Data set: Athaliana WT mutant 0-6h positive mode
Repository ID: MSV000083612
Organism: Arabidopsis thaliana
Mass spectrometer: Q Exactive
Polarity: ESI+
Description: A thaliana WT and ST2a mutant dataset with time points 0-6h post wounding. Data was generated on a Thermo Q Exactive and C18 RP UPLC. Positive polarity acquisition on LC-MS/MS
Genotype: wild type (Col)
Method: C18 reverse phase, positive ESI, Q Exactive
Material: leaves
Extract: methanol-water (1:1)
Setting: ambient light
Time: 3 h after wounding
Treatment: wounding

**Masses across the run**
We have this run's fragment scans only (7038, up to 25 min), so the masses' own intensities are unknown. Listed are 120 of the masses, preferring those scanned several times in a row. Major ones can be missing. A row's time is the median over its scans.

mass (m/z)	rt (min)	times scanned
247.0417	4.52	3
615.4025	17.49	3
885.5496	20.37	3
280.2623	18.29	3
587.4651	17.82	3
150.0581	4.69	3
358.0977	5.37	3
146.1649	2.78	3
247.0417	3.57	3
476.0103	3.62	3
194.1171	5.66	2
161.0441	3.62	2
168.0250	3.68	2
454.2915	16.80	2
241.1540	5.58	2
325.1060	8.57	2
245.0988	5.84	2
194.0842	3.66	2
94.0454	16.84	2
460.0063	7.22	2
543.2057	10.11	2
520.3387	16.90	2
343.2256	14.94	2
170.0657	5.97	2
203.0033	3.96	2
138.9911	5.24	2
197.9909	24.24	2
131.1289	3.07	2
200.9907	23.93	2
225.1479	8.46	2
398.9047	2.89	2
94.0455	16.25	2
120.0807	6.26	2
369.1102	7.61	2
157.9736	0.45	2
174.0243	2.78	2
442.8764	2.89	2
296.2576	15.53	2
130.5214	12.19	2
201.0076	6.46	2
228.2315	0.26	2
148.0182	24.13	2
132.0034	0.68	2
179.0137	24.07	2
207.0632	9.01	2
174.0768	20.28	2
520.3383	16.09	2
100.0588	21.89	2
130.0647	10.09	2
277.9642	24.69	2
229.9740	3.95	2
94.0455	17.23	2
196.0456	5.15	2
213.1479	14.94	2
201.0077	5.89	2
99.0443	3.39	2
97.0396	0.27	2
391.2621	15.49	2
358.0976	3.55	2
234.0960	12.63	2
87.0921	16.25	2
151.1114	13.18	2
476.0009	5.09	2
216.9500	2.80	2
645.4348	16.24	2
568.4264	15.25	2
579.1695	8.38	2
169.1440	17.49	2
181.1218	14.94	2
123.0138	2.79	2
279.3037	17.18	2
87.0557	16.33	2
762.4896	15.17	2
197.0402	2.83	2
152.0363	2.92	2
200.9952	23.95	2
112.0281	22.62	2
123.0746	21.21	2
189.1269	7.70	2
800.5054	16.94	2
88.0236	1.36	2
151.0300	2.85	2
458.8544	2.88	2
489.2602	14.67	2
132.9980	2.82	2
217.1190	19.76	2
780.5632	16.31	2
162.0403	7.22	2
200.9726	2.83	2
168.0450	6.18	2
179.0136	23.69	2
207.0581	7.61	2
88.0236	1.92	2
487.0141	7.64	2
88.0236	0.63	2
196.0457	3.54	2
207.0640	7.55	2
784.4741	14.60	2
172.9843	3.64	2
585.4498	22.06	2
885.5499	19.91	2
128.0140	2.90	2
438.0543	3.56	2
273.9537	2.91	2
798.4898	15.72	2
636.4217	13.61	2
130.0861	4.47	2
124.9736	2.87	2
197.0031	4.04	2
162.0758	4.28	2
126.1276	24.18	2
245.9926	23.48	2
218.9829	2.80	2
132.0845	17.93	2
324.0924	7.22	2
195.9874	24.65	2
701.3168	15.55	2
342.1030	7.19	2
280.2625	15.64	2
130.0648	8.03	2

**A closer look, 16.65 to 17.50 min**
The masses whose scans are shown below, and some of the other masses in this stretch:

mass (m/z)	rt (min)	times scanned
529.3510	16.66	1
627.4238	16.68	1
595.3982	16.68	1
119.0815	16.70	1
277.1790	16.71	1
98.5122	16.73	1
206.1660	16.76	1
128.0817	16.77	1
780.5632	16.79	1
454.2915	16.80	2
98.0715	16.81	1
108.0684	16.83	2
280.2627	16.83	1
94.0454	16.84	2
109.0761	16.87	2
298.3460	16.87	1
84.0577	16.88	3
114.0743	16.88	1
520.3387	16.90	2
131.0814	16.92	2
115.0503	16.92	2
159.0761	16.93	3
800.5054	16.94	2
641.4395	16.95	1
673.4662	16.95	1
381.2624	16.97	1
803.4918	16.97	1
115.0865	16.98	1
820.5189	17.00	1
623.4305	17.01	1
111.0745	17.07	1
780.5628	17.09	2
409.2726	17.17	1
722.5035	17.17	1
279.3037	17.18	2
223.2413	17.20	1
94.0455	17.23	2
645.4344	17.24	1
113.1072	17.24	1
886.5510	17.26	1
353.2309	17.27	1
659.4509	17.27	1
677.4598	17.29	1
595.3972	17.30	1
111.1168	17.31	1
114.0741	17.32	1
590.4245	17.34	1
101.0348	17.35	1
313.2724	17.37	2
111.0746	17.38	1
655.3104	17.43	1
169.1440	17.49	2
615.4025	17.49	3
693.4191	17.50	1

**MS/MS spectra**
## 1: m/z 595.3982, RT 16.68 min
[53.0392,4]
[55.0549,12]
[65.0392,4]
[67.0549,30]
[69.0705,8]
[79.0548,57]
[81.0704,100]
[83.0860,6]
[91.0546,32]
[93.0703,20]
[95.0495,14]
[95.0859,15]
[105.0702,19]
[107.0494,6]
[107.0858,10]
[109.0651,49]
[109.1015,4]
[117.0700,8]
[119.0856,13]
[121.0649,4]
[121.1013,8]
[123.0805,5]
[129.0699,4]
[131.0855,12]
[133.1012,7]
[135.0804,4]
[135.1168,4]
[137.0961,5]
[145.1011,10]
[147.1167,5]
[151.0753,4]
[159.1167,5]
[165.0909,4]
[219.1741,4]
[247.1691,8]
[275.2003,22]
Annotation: Tentative formulas, best first: C37H55O6+ 0.80. If C37H55O6+: assigned product ions: 275.2003 C18H27O2+, 247.1691 C16H23O2+, 165.0909 C10H13O2+, 159.1167 C12H15+, 147.1167 C11H15+, 145.1011 C11H13+, 137.0961 C9H13O+, 135.0804 C9H11O+, 133.1012 C10H13+, 131.0855 C10H11+, 123.0805 C8H11O+, 121.1013 C9H13+, 121.0649 C8H9O+, 119.0856 C9H11+, 117.0700 C9H9+, 109.1015 C8H13+, 109.0651 C7H9O+, 107.0858 C8H11+, 107.0494 C7H7O+, 105.0702 C8H9+, 95.0859 C7H11+, 95.0495 C6H7O+, 93.0703 C7H9+, 91.0546 C7H7+, 83.0860 C6H11+, 81.0704 C6H9+, 79.0548 C6H7+, 69.0705 C5H9+, 67.0549 C5H7+, 65.0392 C5H5+, 55.0549 C4H7+, 53.0392 C4H5+.

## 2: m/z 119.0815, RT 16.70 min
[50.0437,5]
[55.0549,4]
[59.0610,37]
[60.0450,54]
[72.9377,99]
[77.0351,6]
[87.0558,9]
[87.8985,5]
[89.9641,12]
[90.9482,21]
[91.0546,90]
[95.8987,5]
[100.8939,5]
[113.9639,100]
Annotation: Best ion formula, uncertain: C4H11N2O2+. Some main peaks are unassigned, so the spectrum may be mixed.

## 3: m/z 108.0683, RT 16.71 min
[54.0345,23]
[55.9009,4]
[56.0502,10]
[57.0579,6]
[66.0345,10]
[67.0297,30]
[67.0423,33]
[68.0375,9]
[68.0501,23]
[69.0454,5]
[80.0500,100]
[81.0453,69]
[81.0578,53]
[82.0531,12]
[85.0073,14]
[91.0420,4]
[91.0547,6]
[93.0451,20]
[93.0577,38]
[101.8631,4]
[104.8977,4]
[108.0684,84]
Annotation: Neutral losses: HCN to 81.0578. Small ions: 93.0451 C5H5N2+, 81.0453 C4H5N2+, 80.0500 C5H6N+, 69.0454 C3H5N2+, 68.0501 C4H6N+, 67.0297 C3H3N2+, 66.0345 C4H4N+, 56.0502 C3H6N+, 54.0345 C3H4N+.

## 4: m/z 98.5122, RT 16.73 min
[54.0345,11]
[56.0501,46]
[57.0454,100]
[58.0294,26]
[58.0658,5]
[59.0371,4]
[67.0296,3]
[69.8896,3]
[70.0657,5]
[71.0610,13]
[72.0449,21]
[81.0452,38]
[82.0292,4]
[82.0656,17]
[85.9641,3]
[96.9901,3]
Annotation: Unassigned.

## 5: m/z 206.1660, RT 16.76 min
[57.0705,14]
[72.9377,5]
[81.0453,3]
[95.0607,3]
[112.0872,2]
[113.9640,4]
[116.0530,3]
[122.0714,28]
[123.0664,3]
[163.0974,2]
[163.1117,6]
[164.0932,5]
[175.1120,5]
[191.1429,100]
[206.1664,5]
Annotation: Small ions: 122.0714 C6H8N3+, 57.0705 C4H9+.

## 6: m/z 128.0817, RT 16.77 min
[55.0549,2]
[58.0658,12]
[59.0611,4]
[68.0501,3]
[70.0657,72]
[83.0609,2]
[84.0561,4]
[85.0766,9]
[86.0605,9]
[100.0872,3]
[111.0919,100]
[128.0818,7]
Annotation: Best ion formula, uncertain: C5H10N3O+. Some main peaks are unassigned, so the spectrum may be mixed.

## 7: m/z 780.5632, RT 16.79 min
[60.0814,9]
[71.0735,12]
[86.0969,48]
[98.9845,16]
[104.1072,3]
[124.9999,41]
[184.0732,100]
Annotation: Small ions: 86.0969 C5H12N+, 60.0814 C3H10N+.

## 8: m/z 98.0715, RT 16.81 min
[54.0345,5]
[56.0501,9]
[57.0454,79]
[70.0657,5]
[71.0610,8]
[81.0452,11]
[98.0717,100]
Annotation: Best ion formula, uncertain: C4H8N3+.
Annotated peaks: 98.0717 = precursor; 81.0452 = C4H5N2+ (loss of NH3); 71.0610 = C3H7N2+ (loss of HCN); 57.0454 = C2H5N2+ (loss of C2H3N); 56.0501 = C3H6N+ (loss of CH2N2); 54.0345 = C3H4N+ (loss of CH4N2)

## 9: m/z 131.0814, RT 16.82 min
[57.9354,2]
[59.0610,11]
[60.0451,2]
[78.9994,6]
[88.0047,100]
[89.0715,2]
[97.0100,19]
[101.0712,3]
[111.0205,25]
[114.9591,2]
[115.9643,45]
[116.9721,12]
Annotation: Best ion formula, uncertain: C5H11N2O2+. This ion alone may not settle the call. Some main peaks are unassigned, so the spectrum may be mixed.

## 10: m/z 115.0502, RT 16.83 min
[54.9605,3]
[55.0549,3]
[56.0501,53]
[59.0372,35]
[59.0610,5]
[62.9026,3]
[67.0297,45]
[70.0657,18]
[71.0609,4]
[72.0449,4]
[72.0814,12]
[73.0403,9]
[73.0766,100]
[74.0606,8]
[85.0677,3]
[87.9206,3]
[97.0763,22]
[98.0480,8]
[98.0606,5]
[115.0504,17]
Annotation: Best ion formula, uncertain: C4H7N2O2+.

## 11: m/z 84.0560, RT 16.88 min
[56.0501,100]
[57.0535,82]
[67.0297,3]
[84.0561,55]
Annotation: Ion C3H6N3+, likely [M+H]+ of C3H5N3; structure open.

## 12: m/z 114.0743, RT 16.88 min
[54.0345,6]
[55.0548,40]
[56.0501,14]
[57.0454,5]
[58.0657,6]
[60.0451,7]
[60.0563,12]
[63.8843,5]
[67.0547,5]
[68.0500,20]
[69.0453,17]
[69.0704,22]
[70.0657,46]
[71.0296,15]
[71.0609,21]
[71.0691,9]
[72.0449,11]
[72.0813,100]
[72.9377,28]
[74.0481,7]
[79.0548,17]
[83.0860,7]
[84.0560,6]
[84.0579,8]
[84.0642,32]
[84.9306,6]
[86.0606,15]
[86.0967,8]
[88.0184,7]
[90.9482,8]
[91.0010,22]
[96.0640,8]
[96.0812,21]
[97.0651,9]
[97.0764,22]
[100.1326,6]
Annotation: Neutral losses: CH2O to 84.0642.

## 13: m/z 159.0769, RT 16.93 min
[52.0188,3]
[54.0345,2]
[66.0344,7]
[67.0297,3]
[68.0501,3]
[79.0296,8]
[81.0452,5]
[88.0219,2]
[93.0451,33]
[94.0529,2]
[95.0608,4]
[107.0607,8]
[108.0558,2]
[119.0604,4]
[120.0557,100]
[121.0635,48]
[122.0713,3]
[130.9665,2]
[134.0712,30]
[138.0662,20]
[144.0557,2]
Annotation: Small ions: 107.0607 C6H7N2+, 93.0451 C5H5N2+, 81.0452 C4H5N2+, 66.0344 C4H4N+.

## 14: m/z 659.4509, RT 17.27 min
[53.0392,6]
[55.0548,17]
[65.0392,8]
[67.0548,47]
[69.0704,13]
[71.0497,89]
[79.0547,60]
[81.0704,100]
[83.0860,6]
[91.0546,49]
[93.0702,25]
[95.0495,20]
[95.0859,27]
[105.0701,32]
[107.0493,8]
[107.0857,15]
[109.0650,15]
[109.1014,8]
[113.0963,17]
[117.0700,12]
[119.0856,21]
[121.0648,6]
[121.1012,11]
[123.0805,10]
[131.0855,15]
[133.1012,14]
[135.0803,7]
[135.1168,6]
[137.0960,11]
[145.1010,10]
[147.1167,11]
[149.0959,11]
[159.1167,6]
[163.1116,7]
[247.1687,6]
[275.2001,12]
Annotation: Best ion formula, uncertain: C39H63O8+.
Annotated peaks: 163.1116 = C11H15O+; 159.1167 = C12H15+; 149.0959 = C10H13O+; 147.1167 = C11H15+; 145.1010 = C11H13+; 137.0960 = C9H13O+; 135.1168 = C10H15+; 135.0803 = C9H11O+; 133.1012 = C10H13+; 131.0855 = C10H11+; 123.0805 = C8H11O+; 121.1012 = C9H13+; 121.0648 = C8H9O+; 119.0856 = C9H11+; 117.0700 = C9H9+; 113.0963 = C7H13O+; 109.1014 = C8H13+; 109.0650 = C7H9O+; 107.0857 = C8H11+; 107.0493 = C7H7O+; 105.0701 = C8H9+; 95.0859 = C7H11+; 95.0495 = C6H7O+; 93.0702 = C7H9+; 91.0546 = C7H7+; 83.0860 = C6H11+; 81.0704 = C6H9+; 79.0547 = C6H7+; 71.0497 = C4H7O+; 69.0704 = C5H9+; 67.0548 = C5H7+; 65.0392 = C5H5+; 55.0548 = C4H7+; 53.0392 = C4H5+

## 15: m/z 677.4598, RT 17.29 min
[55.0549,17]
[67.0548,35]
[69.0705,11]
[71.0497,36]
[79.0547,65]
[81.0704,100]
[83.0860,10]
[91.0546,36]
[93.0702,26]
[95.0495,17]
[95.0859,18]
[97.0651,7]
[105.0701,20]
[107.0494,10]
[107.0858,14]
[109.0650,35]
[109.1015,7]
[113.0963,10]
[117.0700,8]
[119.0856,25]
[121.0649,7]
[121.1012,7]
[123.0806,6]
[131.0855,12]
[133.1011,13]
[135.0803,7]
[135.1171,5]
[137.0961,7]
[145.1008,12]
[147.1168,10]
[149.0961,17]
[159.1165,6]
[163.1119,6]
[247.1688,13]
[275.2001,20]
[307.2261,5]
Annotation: Small ions: 163.1119 C11H15O+, 149.0961 C10H13O+, 147.1168 C11H15+, 135.1171 C10H15+, 133.1011 C10H13+, 131.0855 C10H11+, 123.0806 C8H11O+, 121.1012 C9H13+, 121.0649 C8H9O+, 119.0856 C9H11+, 117.0700 C9H9+, 113.0963 C7H13O+, 109.1015 C8H13+, 109.0650 C7H9O+, 107.0858 C8H11+, 107.0494 C7H7O+, 105.0701 C8H9+, 97.0651 C6H9O+, 95.0859 C7H11+, 95.0495 C6H7O+, 93.0702 C7H9+, 91.0546 C7H7+, 83.0860 C6H11+, 81.0704 C6H9+, 79.0547 C6H7+, 71.0497 C4H7O+, 69.0705 C5H9+, 67.0548 C5H7+, 55.0549 C4H7+.

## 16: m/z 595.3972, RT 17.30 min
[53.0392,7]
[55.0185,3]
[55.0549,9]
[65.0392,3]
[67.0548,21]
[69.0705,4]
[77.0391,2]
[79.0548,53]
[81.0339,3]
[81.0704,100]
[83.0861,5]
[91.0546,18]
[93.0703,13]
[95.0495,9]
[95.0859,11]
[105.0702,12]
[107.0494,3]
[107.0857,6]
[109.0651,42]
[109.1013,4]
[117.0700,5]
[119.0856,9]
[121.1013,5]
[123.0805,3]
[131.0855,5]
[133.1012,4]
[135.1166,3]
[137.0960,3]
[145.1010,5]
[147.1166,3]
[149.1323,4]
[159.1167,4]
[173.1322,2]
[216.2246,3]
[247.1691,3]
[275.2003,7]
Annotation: Tentative formulas, best first: C37H55O6+ 0.74. If C37H55O6+: fragment formulas: 275.2003 C18H27O2+, 145.1010 C11H13+, 133.1012 C10H13+, 131.0855 C10H11+, 121.1013 C9H13+, 119.0856 C9H11+, 117.0700 C9H9+, 109.0651 C7H9O+, 107.0857 C8H11+, 105.0702 C8H9+, 95.0859 C7H11+, 95.0495 C6H7O+, 93.0703 C7H9+, 91.0546 C7H7+, 83.0861 C6H11+, 81.0704 C6H9+, 79.0548 C6H7+, 67.0548 C5H7+, 55.0549 C4H7+, 53.0392 C4H5+.

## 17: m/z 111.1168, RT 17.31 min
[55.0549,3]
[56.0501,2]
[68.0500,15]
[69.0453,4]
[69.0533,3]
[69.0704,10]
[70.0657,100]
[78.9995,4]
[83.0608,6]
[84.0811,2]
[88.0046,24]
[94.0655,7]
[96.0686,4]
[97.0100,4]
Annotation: Small ions: 69.0704 C5H9+.

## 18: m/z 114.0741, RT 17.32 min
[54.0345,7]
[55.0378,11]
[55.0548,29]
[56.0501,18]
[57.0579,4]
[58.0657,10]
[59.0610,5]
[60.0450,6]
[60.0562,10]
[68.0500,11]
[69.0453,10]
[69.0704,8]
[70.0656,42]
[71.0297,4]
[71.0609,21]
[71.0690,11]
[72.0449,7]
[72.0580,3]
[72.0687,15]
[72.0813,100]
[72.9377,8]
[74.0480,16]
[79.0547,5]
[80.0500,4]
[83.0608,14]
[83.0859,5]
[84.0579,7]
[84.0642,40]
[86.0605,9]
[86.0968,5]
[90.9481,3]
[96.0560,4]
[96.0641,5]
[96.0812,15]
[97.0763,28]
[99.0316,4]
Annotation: Neutral losses: CH2O to 84.0642.

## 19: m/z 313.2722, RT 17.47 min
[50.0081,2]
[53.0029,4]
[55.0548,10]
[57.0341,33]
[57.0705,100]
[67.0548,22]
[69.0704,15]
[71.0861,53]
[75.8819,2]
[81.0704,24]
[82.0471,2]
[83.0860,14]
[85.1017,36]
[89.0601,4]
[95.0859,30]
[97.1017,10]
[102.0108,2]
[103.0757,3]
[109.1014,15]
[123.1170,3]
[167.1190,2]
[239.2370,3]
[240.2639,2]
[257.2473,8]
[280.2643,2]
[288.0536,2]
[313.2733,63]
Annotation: Probably MG 16:0, C19H38O4, as [M+H-H2O]+.
Annotated peaks: 313.2733 = precursor; 257.2473 = C16H33O2+ (loss of C3H4O); 109.1014 = C8H13+; 97.1017 = C7H13+; 95.0859 = C7H11+; 85.1017 = C6H13+; 83.0860 = C6H11+; 81.0704 = C6H9+; 71.0861 = C5H11+; 69.0704 = C5H9+; 67.0548 = C5H7+; 57.0705 = C4H9+; 57.0341 = C3H5O+; 55.0548 = C4H7+

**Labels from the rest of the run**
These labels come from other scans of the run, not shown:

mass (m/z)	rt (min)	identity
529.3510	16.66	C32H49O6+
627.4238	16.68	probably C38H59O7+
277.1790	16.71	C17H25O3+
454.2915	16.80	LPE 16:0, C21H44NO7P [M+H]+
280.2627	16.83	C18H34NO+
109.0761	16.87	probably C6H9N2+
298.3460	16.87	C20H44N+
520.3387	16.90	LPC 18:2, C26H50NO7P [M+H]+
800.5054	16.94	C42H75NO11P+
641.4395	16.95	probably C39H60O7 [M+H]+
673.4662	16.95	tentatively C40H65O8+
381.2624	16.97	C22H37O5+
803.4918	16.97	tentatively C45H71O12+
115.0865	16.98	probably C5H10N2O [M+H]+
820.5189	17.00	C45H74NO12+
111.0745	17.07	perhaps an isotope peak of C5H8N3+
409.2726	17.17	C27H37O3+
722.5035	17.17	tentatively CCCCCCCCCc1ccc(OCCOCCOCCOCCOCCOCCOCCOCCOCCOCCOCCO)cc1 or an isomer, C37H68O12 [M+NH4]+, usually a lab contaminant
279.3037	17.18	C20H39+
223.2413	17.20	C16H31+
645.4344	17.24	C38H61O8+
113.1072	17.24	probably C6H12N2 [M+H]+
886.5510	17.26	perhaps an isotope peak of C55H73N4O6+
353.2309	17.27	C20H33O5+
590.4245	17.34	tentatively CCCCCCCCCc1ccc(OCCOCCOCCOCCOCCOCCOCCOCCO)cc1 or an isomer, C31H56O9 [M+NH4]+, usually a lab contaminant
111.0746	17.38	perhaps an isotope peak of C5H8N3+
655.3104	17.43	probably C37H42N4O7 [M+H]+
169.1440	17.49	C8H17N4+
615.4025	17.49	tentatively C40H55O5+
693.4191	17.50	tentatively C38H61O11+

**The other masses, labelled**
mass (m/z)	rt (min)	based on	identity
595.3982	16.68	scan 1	not assigned
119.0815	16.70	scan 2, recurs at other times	tentatively C4H11N2O2+ (the spectrum may be mixed) (perhaps background, or a peak's tail)
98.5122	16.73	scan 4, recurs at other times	not assigned (perhaps background, or a peak's tail)
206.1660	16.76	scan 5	not assigned
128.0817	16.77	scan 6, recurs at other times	tentatively C5H10N3O+ (the spectrum may be mixed) (perhaps background, or a peak's tail)
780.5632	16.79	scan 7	not assigned
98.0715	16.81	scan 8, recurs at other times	tentatively C4H8N3+ (perhaps background, or a peak's tail)
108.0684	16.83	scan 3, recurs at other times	not assigned (perhaps background, or a peak's tail)
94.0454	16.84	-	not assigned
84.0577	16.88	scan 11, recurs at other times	probably C3H5N3 [M+H]+ (perhaps background, or a peak's tail)
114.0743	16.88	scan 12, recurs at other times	not assigned (perhaps background, or a peak's tail)
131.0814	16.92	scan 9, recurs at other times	tentatively C5H11N2O2+ (the spectrum may be mixed) (perhaps background, or a peak's tail)
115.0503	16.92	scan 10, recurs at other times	tentatively C4H7N2O2+ (perhaps background, or a peak's tail)
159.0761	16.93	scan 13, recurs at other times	not assigned (perhaps background, or a peak's tail)
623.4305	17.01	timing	probably [M+H-H2O]+ of the molecule that gives 641.4395 (C39H60O7)
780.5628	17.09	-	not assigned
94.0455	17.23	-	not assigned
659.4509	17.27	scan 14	tentatively C39H63O8+
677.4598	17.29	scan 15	not assigned
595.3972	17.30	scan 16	not assigned
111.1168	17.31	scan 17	not assigned
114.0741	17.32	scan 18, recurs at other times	not assigned (perhaps background, or a peak's tail)
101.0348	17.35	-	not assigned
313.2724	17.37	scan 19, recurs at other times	likely MG 16:0, C19H38O4 [M+H-H2O]+ (perhaps background, or a peak's tail)

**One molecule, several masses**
- At 16.95 min, 2 masses probably come from one molecule, C39H60O7: 641.4395 [M+H]+ and 623.4305 [M+H-H2O]+.